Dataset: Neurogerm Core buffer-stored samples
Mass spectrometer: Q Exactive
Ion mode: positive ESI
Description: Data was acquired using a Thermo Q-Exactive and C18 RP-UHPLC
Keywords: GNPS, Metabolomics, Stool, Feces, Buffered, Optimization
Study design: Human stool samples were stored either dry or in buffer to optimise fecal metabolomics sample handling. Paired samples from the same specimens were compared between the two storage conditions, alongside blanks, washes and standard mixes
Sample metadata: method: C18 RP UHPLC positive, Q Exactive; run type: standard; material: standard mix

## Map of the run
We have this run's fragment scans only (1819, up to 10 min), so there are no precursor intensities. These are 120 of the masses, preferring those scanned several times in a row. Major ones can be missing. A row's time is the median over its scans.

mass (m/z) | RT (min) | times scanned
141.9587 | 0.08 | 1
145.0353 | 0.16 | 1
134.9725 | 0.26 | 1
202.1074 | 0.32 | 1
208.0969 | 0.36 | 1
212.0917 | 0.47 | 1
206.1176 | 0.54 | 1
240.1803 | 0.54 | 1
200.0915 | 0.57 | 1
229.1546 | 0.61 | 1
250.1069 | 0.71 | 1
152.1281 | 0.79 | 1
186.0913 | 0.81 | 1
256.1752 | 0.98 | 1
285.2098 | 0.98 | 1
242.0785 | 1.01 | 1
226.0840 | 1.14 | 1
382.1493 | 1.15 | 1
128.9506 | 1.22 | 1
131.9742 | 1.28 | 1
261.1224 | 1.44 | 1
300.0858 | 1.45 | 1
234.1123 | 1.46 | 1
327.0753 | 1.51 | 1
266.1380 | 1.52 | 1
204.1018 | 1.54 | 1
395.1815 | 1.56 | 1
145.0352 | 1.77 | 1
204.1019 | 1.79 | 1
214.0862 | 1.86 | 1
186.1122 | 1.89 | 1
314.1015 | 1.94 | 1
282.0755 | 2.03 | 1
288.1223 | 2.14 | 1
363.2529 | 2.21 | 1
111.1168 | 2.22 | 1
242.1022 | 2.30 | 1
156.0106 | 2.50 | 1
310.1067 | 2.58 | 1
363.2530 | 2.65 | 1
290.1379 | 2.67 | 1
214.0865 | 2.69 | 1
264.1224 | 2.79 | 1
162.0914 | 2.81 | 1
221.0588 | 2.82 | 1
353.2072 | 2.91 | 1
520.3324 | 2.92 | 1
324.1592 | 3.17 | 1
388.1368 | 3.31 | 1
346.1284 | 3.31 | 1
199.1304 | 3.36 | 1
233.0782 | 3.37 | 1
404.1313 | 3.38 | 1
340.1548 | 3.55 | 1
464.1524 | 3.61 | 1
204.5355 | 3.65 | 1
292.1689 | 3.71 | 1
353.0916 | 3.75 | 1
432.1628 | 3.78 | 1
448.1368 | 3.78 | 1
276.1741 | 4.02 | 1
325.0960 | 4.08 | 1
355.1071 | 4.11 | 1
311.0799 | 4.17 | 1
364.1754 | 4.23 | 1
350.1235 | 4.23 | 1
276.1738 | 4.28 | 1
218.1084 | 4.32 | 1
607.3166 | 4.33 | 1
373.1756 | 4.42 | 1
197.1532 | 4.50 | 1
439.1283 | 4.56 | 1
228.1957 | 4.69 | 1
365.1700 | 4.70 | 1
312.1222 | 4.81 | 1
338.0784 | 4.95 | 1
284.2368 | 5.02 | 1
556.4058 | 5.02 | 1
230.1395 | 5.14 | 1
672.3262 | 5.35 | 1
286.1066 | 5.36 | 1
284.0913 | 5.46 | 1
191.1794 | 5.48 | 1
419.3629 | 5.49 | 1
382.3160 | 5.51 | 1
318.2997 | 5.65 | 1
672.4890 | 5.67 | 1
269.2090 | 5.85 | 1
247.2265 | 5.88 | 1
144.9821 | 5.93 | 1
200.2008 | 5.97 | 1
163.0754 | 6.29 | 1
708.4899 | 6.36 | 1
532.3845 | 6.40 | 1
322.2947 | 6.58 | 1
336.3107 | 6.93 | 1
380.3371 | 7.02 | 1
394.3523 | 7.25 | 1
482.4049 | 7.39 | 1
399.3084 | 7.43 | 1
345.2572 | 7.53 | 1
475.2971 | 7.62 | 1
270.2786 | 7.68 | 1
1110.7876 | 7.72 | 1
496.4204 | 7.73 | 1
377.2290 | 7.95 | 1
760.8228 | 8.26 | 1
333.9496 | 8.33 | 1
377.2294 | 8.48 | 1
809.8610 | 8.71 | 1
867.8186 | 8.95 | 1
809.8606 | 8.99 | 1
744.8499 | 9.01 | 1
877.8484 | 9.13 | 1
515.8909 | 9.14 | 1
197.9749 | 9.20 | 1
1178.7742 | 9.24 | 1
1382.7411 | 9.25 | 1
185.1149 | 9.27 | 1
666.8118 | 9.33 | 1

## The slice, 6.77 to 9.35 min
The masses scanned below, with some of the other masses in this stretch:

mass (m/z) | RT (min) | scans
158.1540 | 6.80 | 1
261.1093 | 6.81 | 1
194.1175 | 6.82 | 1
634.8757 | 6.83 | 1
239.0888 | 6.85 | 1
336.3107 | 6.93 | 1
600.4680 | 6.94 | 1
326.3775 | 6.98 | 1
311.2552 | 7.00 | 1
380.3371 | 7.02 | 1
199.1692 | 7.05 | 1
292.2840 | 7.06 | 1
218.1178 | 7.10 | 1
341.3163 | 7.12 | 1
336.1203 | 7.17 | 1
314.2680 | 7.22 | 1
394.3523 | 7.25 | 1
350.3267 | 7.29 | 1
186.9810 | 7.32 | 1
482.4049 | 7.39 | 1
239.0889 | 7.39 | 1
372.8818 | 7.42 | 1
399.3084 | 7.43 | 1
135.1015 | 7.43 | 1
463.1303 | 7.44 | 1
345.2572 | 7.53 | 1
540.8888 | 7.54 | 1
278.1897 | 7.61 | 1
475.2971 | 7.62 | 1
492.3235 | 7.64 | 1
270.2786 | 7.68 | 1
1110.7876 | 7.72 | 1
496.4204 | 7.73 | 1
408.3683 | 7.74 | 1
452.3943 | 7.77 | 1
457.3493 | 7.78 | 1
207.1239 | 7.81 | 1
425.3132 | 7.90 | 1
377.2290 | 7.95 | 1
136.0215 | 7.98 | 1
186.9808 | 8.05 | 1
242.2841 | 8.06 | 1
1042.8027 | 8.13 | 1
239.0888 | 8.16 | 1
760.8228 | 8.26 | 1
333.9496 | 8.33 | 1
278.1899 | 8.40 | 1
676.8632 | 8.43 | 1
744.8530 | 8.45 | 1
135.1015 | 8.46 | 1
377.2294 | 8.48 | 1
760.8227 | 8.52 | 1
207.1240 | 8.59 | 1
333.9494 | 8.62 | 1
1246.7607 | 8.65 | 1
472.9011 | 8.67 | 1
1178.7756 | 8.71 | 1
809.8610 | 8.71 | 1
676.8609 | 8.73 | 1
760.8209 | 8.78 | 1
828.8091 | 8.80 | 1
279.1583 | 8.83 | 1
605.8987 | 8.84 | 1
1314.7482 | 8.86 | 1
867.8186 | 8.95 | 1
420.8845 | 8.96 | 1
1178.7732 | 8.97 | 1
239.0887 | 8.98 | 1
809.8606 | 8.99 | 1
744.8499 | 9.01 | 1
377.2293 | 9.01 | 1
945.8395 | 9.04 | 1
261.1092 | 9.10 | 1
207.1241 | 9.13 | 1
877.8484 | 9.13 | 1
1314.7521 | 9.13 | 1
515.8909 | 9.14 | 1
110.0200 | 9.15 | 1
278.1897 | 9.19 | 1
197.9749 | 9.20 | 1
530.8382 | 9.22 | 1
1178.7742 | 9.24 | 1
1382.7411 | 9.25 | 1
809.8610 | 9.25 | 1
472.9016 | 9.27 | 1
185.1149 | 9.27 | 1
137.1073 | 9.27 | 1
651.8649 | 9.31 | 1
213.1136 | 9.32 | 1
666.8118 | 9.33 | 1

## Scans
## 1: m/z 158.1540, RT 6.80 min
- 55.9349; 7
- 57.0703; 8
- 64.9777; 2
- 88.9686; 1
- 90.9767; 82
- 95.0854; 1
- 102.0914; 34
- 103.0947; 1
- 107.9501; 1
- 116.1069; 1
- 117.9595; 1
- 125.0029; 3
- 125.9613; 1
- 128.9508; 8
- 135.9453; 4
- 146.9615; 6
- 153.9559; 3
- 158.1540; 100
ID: Ion C9H20NO+, likely [M+H]+ of C9H19NO; structure open.

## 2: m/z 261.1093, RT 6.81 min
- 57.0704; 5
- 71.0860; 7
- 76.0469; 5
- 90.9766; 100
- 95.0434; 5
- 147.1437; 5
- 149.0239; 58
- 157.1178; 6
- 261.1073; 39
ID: Small ions: 71.0860 C5H11+, 57.0704 C4H9+.

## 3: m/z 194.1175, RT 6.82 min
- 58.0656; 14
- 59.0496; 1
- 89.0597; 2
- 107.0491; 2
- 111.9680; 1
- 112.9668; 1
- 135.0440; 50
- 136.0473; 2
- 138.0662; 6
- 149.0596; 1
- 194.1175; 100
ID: [M]+ of C11H16NO2; best candidate, uncertain: (4-carboxyphenyl)methyl-trimethylazanium, C[N+](C)(C)Cc1ccc(C(=O)O)cc1.
Possible structures for C11H16NO2 [M]+ (probability): (4-carboxyphenyl)methyl-trimethylazanium, C[N+](C)(C)Cc1ccc(C(=O)O)cc1 (0.57); (3-carboxyphenyl)methyl-trimethylazanium, C[N+](C)(C)Cc1cccc(C(=O)O)c1 (0.06); none of these (0.37)

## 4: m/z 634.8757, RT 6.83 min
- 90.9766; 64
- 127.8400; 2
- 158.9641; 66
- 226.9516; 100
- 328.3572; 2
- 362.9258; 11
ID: Reads as salt cluster ion.

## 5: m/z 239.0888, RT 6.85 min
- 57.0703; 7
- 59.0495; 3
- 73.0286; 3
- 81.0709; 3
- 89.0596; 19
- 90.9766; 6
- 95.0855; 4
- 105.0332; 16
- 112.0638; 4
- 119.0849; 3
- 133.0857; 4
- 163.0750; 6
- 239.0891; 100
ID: [M+Na]+ of C10H16O5; best candidate, uncertain: Lactone G (AA-DEG), O=C1CCCCC(=O)OCCOCCO1. Another ion of the same compound would help confirm this.

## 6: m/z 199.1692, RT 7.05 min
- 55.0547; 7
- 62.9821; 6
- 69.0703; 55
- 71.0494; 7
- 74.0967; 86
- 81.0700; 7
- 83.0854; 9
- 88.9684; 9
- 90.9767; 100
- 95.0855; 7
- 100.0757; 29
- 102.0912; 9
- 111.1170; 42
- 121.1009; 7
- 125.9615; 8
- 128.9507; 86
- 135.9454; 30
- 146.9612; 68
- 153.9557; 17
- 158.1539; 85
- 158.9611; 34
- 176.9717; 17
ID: Tentative composition C12H23O2+. Some main peaks are unassigned, so the spectrum may be mixed.

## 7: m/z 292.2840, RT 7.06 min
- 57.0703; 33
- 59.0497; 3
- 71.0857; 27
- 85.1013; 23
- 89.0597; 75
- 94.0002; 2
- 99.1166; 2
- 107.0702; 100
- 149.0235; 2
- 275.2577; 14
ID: Tentatively 2-(2-dodecoxyethoxy)ethanol, CCCCCCCCCCCCOCCOCCO or a related isomer (C16H34O3, [M+NH4]+). Class: Organooxygen compounds.

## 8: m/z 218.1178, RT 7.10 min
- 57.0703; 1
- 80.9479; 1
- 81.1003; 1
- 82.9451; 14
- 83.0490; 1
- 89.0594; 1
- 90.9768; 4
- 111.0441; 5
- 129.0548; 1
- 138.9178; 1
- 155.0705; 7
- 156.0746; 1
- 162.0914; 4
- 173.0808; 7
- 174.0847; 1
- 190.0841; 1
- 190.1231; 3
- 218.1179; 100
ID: Tentative composition C13H16NO2+. This spectrum alone may not be enough to confirm it.

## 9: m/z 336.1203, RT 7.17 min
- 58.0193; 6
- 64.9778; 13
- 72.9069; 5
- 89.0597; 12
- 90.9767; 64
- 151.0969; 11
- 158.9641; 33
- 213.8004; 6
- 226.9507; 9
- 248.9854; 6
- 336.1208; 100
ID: Composition C18H19NNaO4+; not identified further. Another ion of the same compound would help confirm this.

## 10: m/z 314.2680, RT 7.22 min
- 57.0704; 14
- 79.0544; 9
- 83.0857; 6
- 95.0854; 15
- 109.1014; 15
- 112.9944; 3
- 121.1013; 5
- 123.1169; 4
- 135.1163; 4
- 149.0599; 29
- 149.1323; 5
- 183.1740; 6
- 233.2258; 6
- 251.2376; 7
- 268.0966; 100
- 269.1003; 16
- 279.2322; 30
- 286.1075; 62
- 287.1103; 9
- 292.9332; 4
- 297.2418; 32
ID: Ion C18H36NO3+, likely [M+NH4]+ of C18H32O3; structure open. Some main peaks are unassigned, so the spectrum may be mixed.

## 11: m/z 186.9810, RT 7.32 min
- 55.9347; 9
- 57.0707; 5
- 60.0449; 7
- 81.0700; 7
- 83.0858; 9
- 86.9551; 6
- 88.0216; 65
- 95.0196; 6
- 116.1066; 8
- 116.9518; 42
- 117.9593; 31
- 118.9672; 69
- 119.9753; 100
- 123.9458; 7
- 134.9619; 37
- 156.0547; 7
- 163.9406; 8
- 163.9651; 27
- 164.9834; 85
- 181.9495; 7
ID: Reads as inorganic or metal-containing ion.

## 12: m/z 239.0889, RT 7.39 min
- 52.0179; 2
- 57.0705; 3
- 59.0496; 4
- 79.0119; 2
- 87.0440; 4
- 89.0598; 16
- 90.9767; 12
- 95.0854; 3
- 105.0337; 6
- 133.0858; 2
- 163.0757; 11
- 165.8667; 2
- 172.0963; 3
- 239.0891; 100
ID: [M+Na]+ of C10H16O5; best candidate, uncertain: Lactone G (AA-DEG), O=C1CCCCC(=O)OCCOCCO1. Another ion of the same compound would help confirm this.

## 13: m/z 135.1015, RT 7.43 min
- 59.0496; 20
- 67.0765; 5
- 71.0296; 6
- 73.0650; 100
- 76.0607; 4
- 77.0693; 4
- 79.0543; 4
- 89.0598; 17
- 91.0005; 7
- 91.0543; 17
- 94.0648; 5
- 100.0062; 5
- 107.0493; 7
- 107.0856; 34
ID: Ion C6H15O3+, likely [M+H]+ of C6H14O3; structure open. Class: Organooxygen compounds. This scan alone may not settle the call.
Possible structures for C6H14O3 [M+H]+ (probability): 2-(2-Ethoxyethoxy)ethanol, CCOCCOCCO (0.41); none of these (0.59)

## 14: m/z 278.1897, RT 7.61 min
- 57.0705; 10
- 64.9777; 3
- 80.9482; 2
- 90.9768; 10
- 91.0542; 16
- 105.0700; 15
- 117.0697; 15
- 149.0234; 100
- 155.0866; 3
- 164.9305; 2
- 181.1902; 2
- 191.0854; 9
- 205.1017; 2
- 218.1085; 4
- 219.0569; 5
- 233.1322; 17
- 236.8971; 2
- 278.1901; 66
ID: Composition C20H24N+; not identified further.

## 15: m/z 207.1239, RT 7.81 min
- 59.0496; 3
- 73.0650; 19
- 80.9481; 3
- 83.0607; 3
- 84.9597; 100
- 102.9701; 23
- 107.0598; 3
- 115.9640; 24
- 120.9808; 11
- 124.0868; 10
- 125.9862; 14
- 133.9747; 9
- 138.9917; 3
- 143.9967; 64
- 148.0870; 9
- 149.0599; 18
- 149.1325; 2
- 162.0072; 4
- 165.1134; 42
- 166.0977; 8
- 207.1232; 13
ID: Tentative composition C10H15N4O+. This spectrum alone may not be enough to confirm it. Some main peaks are unassigned, so the spectrum may be mixed.

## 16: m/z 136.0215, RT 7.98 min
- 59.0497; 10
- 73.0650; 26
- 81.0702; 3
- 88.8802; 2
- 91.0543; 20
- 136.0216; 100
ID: Tentative composition C7H6NS+.

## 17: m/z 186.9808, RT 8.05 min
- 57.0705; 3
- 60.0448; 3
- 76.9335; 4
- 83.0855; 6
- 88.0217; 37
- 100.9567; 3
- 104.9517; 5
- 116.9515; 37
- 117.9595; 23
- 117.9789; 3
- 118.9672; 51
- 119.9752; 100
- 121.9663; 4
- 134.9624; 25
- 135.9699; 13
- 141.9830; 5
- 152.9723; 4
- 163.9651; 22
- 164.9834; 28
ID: Reads as inorganic or metal-containing ion.

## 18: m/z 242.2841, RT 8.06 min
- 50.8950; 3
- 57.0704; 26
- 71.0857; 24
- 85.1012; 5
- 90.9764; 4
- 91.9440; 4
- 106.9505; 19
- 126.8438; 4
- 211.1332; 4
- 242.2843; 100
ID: Composition C16H36N+; not identified further. This scan alone may not settle the call.

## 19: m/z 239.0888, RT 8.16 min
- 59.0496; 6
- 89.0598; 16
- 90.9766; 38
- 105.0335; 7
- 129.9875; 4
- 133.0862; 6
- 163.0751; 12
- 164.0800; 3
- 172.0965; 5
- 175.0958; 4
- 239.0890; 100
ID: Tentative composition C10H16NaO5+. This spectrum alone may not be enough to confirm it.

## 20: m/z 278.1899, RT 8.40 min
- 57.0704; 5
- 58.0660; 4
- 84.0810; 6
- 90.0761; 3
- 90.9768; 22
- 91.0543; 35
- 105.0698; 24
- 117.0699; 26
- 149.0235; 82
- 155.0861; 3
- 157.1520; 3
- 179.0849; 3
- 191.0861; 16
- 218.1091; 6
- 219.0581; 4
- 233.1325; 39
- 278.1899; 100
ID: Composition C20H24N+; not identified further. Class: Dibenzocycloheptenes.

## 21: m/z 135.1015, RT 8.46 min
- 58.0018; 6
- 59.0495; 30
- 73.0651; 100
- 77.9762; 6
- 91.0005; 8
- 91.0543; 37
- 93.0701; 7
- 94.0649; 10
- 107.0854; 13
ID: [M+H]+ of C6H14O3, probably 2-(2-Ethoxyethoxy)ethanol, CCOCCOCCO. Class: Organooxygen compounds.
Possible structures for C6H14O3 [M+H]+ (probability): 2-(2-Ethoxyethoxy)ethanol, CCOCCOCCO (0.80); none of these (0.20)

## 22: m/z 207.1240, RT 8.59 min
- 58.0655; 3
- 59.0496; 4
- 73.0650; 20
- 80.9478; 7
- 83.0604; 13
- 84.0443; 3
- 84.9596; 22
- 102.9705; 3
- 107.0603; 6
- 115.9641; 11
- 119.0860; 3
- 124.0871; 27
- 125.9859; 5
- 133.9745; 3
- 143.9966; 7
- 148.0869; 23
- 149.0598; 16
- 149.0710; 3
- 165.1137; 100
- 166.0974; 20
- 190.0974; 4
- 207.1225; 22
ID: Ion C10H15N4O+, likely [M+H]+ of C10H14N4O; structure open.

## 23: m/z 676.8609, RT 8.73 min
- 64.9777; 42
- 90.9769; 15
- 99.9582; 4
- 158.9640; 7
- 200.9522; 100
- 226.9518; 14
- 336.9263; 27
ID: Reads as inorganic or metal-containing ion.

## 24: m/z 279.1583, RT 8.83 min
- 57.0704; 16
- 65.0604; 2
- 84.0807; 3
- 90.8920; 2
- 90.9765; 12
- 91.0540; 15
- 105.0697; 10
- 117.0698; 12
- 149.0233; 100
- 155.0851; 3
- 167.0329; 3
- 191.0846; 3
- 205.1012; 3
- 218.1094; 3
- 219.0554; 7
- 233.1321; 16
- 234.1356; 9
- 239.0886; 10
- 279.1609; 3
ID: Ion C16H23O4+, likely [M+H]+ of C16H22O4; structure open. Class: Benzene and substituted derivatives.
Possible structures for C16H22O4 [M+H]+ (probability): Diisobutyl phthalate, CC(C)COC(=O)c1ccccc1C(=O)OCC(C)C (0.21); Dibutyl phthalate, CCCCOC(=O)c1ccccc1C(=O)OCCCC (0.04); Octyl hydrogen phthalate, CCCCCCCCOC(=O)c1ccccc1C(=O)O (0.04); none of these (0.71)

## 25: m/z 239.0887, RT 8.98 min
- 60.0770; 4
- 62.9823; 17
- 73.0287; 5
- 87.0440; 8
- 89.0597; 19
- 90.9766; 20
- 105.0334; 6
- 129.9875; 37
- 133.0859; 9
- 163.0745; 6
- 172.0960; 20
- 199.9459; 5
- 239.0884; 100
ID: Tentative composition C10H16NaO5+. This spectrum alone may not be enough to confirm it.

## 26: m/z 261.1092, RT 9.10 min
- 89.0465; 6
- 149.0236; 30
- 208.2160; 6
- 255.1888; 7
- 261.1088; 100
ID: Tentative composition C13H18NaO4+.

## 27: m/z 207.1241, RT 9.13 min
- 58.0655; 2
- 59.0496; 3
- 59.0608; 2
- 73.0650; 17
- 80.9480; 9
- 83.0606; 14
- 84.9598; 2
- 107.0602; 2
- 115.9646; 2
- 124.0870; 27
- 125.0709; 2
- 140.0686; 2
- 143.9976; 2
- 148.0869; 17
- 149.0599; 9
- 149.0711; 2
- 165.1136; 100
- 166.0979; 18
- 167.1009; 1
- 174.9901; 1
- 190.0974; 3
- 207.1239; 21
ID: Composition C10H15N4O+; not identified further.

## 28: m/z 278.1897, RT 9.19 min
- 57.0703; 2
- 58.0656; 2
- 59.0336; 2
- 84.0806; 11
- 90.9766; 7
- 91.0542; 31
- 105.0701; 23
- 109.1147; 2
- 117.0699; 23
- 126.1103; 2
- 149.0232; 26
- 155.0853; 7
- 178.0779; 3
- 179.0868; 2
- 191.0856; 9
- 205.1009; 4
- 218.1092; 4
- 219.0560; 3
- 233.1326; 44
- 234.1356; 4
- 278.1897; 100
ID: Composition C20H24N+; not identified further.

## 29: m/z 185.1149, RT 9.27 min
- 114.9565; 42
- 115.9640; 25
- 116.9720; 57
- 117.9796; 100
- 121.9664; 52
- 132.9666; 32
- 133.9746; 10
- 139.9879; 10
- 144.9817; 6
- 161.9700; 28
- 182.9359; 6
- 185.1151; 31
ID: Reads as inorganic or metal-containing ion.

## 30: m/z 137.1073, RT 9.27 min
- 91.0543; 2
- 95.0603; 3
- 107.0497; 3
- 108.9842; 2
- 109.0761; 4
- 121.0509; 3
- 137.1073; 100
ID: Ion C8H13N2+, likely [M+H]+ of C8H12N2; structure open.
Possible structures for C8H12N2 [M+H]+ (probability): 2-Methyl-3-propylpyrazine, CCCc1nccnc1C (0.14); 2-cyclobutyl-1-methylimidazole, Cn1ccnc1C1CCC1 (0.08); 2,3,5,6,7,8-hexahydrophthalazine, C1=C2CCCCC2=CNN1 (0.07); 2-Methyl-5-propylpyrazine, CCCc1cnc(C)cn1 (0.05); none of these (0.66)

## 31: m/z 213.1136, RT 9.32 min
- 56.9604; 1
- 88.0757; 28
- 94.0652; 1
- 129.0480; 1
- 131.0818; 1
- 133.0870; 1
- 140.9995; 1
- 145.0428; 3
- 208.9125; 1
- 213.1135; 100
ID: Tentative composition C12H13N4+. Another ion of the same compound would help confirm this.

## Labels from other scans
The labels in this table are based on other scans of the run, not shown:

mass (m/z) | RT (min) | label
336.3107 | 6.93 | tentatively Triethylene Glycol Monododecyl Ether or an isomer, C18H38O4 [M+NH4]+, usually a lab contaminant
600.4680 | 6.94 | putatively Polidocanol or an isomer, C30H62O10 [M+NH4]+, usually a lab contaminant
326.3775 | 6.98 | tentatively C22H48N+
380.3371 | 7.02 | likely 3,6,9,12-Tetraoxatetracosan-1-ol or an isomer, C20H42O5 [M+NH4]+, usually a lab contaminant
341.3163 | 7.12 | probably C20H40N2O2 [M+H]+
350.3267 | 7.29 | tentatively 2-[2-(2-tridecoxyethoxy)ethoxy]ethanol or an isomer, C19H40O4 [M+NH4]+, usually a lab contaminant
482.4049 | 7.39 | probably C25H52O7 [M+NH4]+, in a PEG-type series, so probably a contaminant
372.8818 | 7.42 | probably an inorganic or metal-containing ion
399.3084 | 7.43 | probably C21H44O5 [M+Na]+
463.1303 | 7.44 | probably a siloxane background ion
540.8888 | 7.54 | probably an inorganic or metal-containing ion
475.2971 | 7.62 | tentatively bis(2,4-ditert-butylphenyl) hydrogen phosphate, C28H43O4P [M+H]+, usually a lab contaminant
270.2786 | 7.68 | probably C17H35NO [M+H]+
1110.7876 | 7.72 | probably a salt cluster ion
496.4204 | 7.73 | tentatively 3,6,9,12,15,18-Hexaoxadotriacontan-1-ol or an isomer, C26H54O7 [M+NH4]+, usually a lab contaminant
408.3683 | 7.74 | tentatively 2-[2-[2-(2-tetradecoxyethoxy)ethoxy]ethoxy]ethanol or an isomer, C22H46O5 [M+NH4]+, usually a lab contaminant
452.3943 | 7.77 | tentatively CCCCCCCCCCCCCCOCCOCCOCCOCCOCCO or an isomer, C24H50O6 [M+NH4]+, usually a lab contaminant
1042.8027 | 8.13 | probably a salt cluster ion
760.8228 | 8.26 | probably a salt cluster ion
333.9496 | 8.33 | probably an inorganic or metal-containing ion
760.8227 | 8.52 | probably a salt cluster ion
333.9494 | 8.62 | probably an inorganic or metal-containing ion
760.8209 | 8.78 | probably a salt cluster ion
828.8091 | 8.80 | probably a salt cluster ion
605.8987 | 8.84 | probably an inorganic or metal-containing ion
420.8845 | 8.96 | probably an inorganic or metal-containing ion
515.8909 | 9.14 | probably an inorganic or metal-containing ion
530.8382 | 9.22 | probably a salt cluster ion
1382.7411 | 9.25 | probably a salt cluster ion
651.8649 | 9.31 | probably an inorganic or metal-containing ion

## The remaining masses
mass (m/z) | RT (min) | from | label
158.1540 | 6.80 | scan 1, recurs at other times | probably C9H19NO [M+H]+ (perhaps background, or a peak's tail)
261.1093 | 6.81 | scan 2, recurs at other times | no label (perhaps background, or a peak's tail)
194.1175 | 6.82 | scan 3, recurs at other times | tentatively (4-carboxyphenyl)methyl-trimethylazanium, C11H16NO2 [M]+, usually a lab contaminant (perhaps background, or a peak's tail)
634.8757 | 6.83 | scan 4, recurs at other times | probably a salt cluster ion (perhaps background, or a peak's tail)
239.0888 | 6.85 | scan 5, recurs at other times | tentatively Lactone G (AA-DEG), C10H16O5 [M+Na]+, usually a lab contaminant (perhaps background, or a peak's tail)
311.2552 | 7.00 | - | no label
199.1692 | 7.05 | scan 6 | tentatively C12H23O2+ (the spectrum may be mixed)
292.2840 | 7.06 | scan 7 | tentatively 2-(2-dodecoxyethoxy)ethanol or an isomer, C16H34O3 [M+NH4]+, usually a lab contaminant
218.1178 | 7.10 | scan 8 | tentatively C13H16NO2+
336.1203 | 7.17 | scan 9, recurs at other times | probably C18H19NNaO4+ (perhaps background, or a peak's tail)
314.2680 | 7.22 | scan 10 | probably C18H32O3 [M+NH4]+ (the spectrum may be mixed)
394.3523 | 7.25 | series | probably a PEG-type polymer or detergent, in a series with steps of C2H4O
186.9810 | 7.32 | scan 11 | probably an inorganic or metal-containing ion
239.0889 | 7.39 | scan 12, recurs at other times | tentatively Lactone G (AA-DEG), C10H16O5 [M+Na]+, usually a lab contaminant (perhaps background, or a peak's tail)
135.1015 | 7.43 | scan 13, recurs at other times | probably C6H14O3 [M+H]+ (perhaps background, or a peak's tail)
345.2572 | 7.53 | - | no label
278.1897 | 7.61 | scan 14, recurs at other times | probably C20H24N+ (perhaps background, or a peak's tail)
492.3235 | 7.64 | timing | probably [M+NH4]+ of the molecule that gives 475.2971 (C28H43O4P), usually a lab contaminant
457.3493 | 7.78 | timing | probably [M+Na]+ of the molecule that gives 452.3943 (tentatively CCCCCCCCCCCCCCOCCOCCOCCOCCOCCO or an isomer), usually a lab contaminant
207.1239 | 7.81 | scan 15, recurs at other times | tentatively C10H15N4O+ (the spectrum may be mixed) (perhaps background, or a peak's tail)
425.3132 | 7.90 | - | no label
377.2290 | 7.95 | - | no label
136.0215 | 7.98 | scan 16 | tentatively C7H6NS+
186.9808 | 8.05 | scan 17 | probably an inorganic or metal-containing ion
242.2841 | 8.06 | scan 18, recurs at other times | probably C16H36N+ (perhaps background, or a peak's tail)
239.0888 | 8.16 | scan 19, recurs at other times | tentatively C10H16NaO5+ (perhaps background, or a peak's tail)
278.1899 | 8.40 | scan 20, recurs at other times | C20H24N+ (perhaps background, or a peak's tail)
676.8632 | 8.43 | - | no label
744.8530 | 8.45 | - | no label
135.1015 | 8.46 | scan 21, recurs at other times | likely 2-(2-Ethoxyethoxy)ethanol, C6H14O3 [M+H]+, usually a lab contaminant (perhaps background, or a peak's tail)
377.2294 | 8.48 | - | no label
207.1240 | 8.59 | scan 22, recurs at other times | probably C10H14N4O [M+H]+ (perhaps background, or a peak's tail)
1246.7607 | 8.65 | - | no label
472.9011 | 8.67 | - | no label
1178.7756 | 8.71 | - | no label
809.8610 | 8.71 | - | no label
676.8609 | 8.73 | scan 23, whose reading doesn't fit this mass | no label
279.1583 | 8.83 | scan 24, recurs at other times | probably C16H22O4 [M+H]+ (perhaps background, or a peak's tail)
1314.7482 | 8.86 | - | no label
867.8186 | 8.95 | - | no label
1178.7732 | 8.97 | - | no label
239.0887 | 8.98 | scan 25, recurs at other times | tentatively C10H16NaO5+ (perhaps background, or a peak's tail)
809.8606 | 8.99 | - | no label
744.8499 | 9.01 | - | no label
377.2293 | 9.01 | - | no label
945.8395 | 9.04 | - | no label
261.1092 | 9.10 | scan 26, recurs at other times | tentatively C13H18NaO4+ (perhaps background, or a peak's tail)
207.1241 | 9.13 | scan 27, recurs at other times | C10H15N4O+ (perhaps background, or a peak's tail)
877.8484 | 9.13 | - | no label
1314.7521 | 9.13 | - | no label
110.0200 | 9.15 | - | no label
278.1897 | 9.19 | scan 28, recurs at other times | C20H24N+ (perhaps background, or a peak's tail)
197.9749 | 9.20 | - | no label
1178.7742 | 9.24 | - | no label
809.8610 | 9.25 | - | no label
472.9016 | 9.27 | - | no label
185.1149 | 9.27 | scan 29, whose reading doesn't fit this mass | no label
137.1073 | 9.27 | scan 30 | probably C8H12N2 [M+H]+
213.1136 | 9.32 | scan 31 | tentatively C12H13N4+
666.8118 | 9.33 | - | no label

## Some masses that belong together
- At 7.62 min, 2 masses probably come from one molecule, tentatively bis(2,4-ditert-butylphenyl) hydrogen phosphate (C28H43O4P), usually a lab contaminant: 475.2971 [M+H]+ and 492.3235 [M+NH4]+.
- At 7.77 min, 2 masses probably come from one molecule, tentatively CCCCCCCCCCCCCCOCCOCCOCCOCCOCCO or an isomer (C24H50O6), usually a lab contaminant: 452.3943 [M+NH4]+ and 457.3493 [M+Na]+.